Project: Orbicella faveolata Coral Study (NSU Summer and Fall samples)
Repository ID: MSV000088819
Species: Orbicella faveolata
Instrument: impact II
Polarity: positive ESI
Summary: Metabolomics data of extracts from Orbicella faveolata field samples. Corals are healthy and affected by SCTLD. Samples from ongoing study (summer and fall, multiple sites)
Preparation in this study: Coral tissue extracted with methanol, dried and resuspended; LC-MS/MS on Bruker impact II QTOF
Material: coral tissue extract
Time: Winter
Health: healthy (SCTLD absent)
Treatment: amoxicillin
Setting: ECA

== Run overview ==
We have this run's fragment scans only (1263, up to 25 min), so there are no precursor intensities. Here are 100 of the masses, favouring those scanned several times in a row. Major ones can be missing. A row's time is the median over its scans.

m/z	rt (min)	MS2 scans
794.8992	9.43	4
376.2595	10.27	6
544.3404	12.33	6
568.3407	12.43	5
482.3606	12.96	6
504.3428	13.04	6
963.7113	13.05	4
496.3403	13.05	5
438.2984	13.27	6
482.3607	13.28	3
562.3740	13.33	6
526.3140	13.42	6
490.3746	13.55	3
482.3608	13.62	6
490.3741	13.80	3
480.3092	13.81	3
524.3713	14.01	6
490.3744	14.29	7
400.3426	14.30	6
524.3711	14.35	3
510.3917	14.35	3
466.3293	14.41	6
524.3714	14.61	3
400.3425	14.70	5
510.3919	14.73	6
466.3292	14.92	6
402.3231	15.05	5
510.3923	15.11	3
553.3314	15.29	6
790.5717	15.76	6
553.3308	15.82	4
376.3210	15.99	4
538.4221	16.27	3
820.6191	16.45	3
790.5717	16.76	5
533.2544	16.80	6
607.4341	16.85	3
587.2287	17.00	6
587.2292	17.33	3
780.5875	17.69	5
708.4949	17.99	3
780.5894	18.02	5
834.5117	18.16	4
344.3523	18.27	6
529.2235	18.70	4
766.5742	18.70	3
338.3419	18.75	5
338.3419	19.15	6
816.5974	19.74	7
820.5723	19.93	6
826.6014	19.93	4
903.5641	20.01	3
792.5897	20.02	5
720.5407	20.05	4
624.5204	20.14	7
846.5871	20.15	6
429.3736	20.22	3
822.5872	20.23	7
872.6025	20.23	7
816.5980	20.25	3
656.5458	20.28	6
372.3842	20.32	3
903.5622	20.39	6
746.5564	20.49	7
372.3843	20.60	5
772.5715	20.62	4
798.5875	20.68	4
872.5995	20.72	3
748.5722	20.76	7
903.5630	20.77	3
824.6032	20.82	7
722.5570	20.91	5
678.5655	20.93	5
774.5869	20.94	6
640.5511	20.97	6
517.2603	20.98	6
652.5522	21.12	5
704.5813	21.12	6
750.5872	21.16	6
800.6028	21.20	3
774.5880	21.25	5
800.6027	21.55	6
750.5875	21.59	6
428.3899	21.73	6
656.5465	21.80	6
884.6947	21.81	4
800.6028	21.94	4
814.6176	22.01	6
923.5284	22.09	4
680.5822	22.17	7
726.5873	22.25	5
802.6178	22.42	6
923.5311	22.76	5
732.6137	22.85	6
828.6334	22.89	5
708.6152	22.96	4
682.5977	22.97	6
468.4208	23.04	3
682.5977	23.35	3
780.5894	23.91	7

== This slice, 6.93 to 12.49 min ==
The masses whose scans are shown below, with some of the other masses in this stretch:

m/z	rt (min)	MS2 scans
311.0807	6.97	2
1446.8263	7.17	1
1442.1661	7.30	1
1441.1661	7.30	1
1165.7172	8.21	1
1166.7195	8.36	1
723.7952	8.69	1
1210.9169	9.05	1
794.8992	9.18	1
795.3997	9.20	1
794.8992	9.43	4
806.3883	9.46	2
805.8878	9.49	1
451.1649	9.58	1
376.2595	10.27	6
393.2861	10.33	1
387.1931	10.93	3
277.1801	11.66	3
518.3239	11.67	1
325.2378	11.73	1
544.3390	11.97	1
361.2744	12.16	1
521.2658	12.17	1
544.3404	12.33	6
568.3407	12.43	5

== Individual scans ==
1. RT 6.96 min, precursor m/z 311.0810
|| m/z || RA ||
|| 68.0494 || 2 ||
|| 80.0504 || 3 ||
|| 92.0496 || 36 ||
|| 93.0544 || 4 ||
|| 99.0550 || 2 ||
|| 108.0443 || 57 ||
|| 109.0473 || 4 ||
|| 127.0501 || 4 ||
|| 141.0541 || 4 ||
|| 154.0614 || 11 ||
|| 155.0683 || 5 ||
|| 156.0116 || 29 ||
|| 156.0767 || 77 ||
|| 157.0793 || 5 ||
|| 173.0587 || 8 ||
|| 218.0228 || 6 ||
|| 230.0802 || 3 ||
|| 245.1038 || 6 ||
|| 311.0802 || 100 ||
Assigned product ions: 156.0767 C6H10N3O2+, 108.0443 C6H6NO+, 92.0496 C6H6N+. Putatively Sulfadimethoxine (C12H14N4O4S, [M+H]+): COc1cc(NS(=O)(=O)c2ccc(N)cc2)nc(OC)n1 Could also be Sulfadoxine (COc1ncnc(NS(=O)(=O)c2ccc(N)cc2)c1OC).

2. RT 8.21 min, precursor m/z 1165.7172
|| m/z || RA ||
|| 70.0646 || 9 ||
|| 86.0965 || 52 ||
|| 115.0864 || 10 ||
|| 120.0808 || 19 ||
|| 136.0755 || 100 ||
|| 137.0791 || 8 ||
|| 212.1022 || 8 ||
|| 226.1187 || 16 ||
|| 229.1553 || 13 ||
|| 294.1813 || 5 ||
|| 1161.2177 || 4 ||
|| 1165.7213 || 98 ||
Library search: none. No formula scored well. Small ions: 120.0808 C8H10N+, 115.0864 C5H11N2O+, 86.0965 C5H12N+, 70.0646 C4H8N+.

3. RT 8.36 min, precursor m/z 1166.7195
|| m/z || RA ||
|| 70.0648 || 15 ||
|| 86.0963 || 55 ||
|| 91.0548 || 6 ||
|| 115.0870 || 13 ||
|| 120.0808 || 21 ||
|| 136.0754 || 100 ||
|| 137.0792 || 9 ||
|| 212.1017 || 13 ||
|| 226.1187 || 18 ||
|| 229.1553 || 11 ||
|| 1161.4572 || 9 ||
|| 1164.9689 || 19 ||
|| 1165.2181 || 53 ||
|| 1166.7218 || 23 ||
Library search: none. No formula scored well. Small ions: 120.0808 C8H10N+, 115.0870 C5H11N2O+, 91.0548 C7H7+, 86.0963 C5H12N+, 70.0648 C4H8N+.

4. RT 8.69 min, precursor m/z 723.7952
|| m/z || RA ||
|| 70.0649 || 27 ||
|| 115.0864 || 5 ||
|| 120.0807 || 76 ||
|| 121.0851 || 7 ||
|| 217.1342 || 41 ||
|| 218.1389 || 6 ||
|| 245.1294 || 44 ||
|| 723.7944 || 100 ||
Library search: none. No formula scored well. Small ions: 120.0807 C8H10N+, 115.0864 C5H11N2O+, 70.0649 C4H8N+.

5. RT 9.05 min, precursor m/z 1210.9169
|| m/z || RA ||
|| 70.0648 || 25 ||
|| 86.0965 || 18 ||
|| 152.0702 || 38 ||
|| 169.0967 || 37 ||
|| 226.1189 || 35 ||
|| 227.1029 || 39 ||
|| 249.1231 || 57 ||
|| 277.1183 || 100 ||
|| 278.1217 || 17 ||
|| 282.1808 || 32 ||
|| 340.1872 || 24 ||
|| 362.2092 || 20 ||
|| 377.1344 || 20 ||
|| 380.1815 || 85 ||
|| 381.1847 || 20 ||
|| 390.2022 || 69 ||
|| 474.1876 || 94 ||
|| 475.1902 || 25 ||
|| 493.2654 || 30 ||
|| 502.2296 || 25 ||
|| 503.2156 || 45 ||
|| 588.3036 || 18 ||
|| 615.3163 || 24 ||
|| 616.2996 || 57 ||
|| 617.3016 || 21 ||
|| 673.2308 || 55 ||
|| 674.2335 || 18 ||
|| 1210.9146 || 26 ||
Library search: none. No formula scored well. Small ions: 86.0965 C5H12N+, 70.0648 C4H8N+.

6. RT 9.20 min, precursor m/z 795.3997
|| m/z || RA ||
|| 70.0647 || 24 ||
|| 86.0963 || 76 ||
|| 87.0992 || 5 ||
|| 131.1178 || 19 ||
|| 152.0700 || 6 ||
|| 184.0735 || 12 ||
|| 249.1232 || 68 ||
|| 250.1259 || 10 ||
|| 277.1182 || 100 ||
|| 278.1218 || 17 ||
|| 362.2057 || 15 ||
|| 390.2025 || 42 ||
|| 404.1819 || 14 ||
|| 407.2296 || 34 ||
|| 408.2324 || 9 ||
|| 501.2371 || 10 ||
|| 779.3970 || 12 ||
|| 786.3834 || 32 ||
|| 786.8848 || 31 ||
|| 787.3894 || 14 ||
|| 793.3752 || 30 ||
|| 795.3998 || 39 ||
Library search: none. No formula scored well. Small ions: 86.0963 C5H12N+, 70.0647 C4H8N+.

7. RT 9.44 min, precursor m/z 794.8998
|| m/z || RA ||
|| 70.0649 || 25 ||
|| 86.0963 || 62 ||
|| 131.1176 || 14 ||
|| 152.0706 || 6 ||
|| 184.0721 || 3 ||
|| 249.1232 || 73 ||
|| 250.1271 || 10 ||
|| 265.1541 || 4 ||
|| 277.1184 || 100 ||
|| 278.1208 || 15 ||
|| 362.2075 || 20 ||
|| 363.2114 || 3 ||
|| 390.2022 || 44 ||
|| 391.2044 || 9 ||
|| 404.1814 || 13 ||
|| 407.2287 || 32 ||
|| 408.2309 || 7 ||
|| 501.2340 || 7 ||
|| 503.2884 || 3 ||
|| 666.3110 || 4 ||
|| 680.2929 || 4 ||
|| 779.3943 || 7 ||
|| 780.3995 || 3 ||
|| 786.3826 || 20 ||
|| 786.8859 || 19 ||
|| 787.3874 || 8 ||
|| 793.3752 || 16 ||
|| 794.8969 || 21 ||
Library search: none. No formula scored well. Small ions: 152.0706 C8H10NO2+, 86.0963 C5H12N+, 70.0649 C4H8N+.

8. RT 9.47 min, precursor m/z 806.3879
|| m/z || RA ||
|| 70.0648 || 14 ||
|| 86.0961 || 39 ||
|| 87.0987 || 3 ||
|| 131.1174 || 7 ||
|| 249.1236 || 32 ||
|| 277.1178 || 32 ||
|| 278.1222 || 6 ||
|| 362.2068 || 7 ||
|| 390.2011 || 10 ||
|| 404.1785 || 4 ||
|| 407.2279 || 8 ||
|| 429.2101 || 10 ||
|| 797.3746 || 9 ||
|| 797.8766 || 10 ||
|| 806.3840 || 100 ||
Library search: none. No formula scored well. Small ions: 86.0961 C5H12N+, 70.0648 C4H8N+.

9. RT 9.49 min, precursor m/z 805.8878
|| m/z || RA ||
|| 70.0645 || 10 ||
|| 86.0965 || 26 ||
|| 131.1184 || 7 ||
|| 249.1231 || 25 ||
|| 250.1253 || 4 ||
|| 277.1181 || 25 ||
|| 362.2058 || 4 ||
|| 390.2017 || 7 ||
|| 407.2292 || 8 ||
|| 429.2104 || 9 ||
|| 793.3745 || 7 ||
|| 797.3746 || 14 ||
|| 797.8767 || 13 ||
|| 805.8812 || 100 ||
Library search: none. No formula scored well. Small ions: 131.1184 C6H15N2O+, 86.0965 C5H12N+, 70.0645 C4H8N+.

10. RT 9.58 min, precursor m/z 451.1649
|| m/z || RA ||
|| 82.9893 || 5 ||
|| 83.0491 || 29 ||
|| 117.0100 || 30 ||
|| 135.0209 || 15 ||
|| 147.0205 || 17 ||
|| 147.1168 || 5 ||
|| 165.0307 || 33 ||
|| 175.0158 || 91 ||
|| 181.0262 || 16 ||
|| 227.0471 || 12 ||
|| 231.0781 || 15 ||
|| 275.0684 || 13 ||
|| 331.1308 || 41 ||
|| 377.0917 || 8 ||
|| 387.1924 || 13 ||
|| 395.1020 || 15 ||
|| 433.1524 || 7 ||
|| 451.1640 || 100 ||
Peaks explained: 175.0158 C6H8O4P+, 165.0307 C5H10O4P+, 147.0205 C5H8O3P+, 83.0491 C5H7O+. Best ion formula, uncertain: C19H33O8P2+.

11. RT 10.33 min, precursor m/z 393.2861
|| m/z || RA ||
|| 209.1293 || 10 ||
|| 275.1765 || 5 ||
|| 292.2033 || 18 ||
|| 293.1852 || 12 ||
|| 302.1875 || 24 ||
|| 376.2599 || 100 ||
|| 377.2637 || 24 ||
Peaks explained: 376.2599 C21H34N3O3+, 293.1852 C16H25N2O3+, 275.1765 C16H23N2O2+, 209.1293 C11H17N2O2+. Tentatively CC(C)(C)C(=O)Nc1cc(NC(=O)C(C)(C)C)cc(NC(=O)C(C)(C)C)c1 (C21H33N3O3, [M+NH4]+).
Ranked candidates for C21H33N3O3 [M+NH4]+:
  67% CC(C)(C)C(=O)Nc1cc(NC(=O)C(C)(C)C)cc(NC(=O)C(C)(C)C)c1
  5% N-[3,5-bis(2-methylbutanoylamino)phenyl]-2-methylbutanamide, CCC(C)C(=O)Nc1cc(NC(=O)C(C)CC)cc(NC(=O)C(C)CC)c1
  28% something else

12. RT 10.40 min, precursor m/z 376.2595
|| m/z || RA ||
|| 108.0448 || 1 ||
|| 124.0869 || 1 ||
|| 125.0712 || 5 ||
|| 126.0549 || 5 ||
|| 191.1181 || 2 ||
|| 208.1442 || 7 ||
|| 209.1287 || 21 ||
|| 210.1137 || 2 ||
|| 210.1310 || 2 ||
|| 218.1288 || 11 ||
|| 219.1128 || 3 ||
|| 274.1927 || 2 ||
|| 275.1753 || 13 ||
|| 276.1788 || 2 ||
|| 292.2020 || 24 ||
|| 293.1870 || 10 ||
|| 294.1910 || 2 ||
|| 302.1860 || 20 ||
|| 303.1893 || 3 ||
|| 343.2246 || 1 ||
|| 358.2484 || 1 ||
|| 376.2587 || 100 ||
Comes out with scan 11, and together they fit one molecule, C21H33N3O3, as [M+NH4]+ there and [M+H]+ here. Peaks explained: 302.1860 C17H24N3O2+, 292.2020 C16H26N3O2+, 209.1287 C11H17N2O2+. [M+H]+ of C21H33N3O3, probably CC(C)(C)C(=O)Nc1cc(NC(=O)C(C)(C)C)cc(NC(=O)C(C)(C)C)c1.
Ranked candidates for C21H33N3O3 [M+H]+:
  71% CC(C)(C)C(=O)Nc1cc(NC(=O)C(C)(C)C)cc(NC(=O)C(C)(C)C)c1
  29% something else

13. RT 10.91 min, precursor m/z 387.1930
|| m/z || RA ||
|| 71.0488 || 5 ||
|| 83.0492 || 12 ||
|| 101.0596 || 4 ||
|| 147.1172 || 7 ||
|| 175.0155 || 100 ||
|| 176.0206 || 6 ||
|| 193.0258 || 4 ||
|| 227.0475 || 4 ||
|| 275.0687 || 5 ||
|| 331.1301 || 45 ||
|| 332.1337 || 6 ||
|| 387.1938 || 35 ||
Peaks explained: 331.1301 C17H19N2O5+, 147.1172 C11H15+, 101.0596 C5H9O2+, 83.0492 C5H7O+, 71.0488 C4H7O+. Best ion formula, uncertain: C21H27N2O5+.

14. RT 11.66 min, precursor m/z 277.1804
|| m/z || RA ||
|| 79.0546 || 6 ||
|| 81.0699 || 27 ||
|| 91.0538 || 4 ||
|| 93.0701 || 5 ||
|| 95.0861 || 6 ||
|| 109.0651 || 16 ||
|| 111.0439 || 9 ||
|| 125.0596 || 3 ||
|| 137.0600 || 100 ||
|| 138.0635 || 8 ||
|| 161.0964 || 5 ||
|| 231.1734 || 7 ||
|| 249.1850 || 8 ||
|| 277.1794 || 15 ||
Assigned ions: 137.0600 C8H9O2+, 81.0699 C6H9+. Composition C17H25O3+; not identified further.

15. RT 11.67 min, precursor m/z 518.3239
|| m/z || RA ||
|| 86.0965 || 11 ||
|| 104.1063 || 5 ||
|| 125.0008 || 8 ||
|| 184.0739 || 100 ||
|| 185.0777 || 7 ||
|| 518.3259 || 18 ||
Peaks explained: 104.1063 C5H14NO+, 86.0965 C5H12N+. Fragments are those of a lysophosphatidylcholine. Mass fits LPC 18:3, C26H48NO7P, as [M+H]+.

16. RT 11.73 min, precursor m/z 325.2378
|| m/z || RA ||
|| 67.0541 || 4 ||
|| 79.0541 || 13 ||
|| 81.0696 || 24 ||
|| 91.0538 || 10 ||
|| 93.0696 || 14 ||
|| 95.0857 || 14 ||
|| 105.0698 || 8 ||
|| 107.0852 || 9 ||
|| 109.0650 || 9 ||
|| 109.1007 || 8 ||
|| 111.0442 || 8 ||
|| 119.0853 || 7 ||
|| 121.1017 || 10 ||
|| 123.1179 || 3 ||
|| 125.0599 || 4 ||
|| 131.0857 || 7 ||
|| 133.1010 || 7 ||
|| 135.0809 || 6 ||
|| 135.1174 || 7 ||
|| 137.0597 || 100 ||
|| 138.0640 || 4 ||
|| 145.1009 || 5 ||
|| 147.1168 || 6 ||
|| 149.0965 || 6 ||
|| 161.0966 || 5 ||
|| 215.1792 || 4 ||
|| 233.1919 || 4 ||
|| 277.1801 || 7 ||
C19H33O4+; most likely C19H32O4 as [M+H]+. No structure assigned.

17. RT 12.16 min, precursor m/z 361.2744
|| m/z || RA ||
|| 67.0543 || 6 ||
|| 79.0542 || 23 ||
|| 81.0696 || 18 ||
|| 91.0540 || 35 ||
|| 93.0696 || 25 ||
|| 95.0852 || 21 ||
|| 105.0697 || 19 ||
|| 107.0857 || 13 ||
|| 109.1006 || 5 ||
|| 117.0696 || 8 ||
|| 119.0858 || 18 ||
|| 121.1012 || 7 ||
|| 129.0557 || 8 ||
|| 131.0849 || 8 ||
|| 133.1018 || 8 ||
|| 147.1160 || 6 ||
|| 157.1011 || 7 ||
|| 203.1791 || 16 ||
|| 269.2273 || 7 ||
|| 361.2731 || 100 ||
Assigned product ions: 119.0858 C9H11+, 105.0697 C8H9+, 95.0852 C7H11+, 93.0696 C7H9+, 91.0540 C7H7+, 79.0542 C6H7+. Composition C23H37O3+; not identified further.

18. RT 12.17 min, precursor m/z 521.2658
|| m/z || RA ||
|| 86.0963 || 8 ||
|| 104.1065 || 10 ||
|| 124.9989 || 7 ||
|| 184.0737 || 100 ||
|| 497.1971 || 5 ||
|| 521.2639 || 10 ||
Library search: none. No formula scored well. Small ions: 104.1065 C5H14NO+, 86.0963 C5H12N+.

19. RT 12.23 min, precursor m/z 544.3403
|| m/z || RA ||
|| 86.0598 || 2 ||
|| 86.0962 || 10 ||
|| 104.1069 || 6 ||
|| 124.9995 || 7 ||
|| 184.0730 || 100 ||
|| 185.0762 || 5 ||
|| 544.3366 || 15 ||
Peaks explained: 124.9995 C2H6O4P+, 86.0962 C5H12N+. LPC 20:4, C28H50NO7P, [M+H]+; lysophosphatidylcholine by its class-specific fragments.

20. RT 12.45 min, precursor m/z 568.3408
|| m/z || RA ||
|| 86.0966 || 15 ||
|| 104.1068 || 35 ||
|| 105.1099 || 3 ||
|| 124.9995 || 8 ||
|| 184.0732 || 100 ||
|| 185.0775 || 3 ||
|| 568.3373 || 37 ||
Peaks explained: 124.9995 C2H6O4P+, 104.1068 C5H14NO+, 86.0966 C5H12N+. Lipid: LPC 22:6 (C30H50NO7P, [M+H]+).

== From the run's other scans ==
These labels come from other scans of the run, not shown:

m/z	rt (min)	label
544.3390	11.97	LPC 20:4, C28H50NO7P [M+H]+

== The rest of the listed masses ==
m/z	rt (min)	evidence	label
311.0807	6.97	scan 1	putatively Sulfadimethoxine or an isomer, C12H14N4O4S [M+H]+, often an added standard
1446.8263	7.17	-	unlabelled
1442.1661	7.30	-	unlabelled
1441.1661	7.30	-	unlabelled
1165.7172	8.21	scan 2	unlabelled
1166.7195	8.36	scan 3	unlabelled
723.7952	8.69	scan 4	unlabelled
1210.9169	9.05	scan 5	unlabelled
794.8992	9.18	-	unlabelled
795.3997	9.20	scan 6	unlabelled
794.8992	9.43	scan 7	unlabelled
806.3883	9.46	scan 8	unlabelled
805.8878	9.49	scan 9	unlabelled
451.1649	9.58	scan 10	tentatively C19H33O8P2+
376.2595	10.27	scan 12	likely CC(C)(C)C(=O)Nc1cc(NC(=O)C(C)(C)C)cc(NC(=O)C(C)(C)C)c1, C21H33N3O3 [M+H]+, usually a lab contaminant
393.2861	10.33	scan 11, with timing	probably [M+NH4]+ of the molecule that gives 376.2595 (C21H33N3O3), usually a lab contaminant
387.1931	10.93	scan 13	tentatively C21H27N2O5+
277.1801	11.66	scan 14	C17H25O3+
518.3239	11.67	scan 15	LPC 18:3, C26H48NO7P [M+H]+
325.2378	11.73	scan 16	probably C19H32O4 [M+H]+
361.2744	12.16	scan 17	C23H37O3+
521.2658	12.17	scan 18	unlabelled
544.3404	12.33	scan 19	LPC 20:4, C28H50NO7P [M+H]+
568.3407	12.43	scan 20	LPC 22:6, C30H50NO7P [M+H]+

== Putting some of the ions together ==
- At 10.27 min, 2 masses probably come from one molecule, likely CC(C)(C)C(=O)Nc1cc(NC(=O)C(C)(C)C)cc(NC(=O)C(C)(C)C)c1 (C21H33N3O3), usually a lab contaminant: 376.2595 [M+H]+ and 393.2861 [M+NH4]+.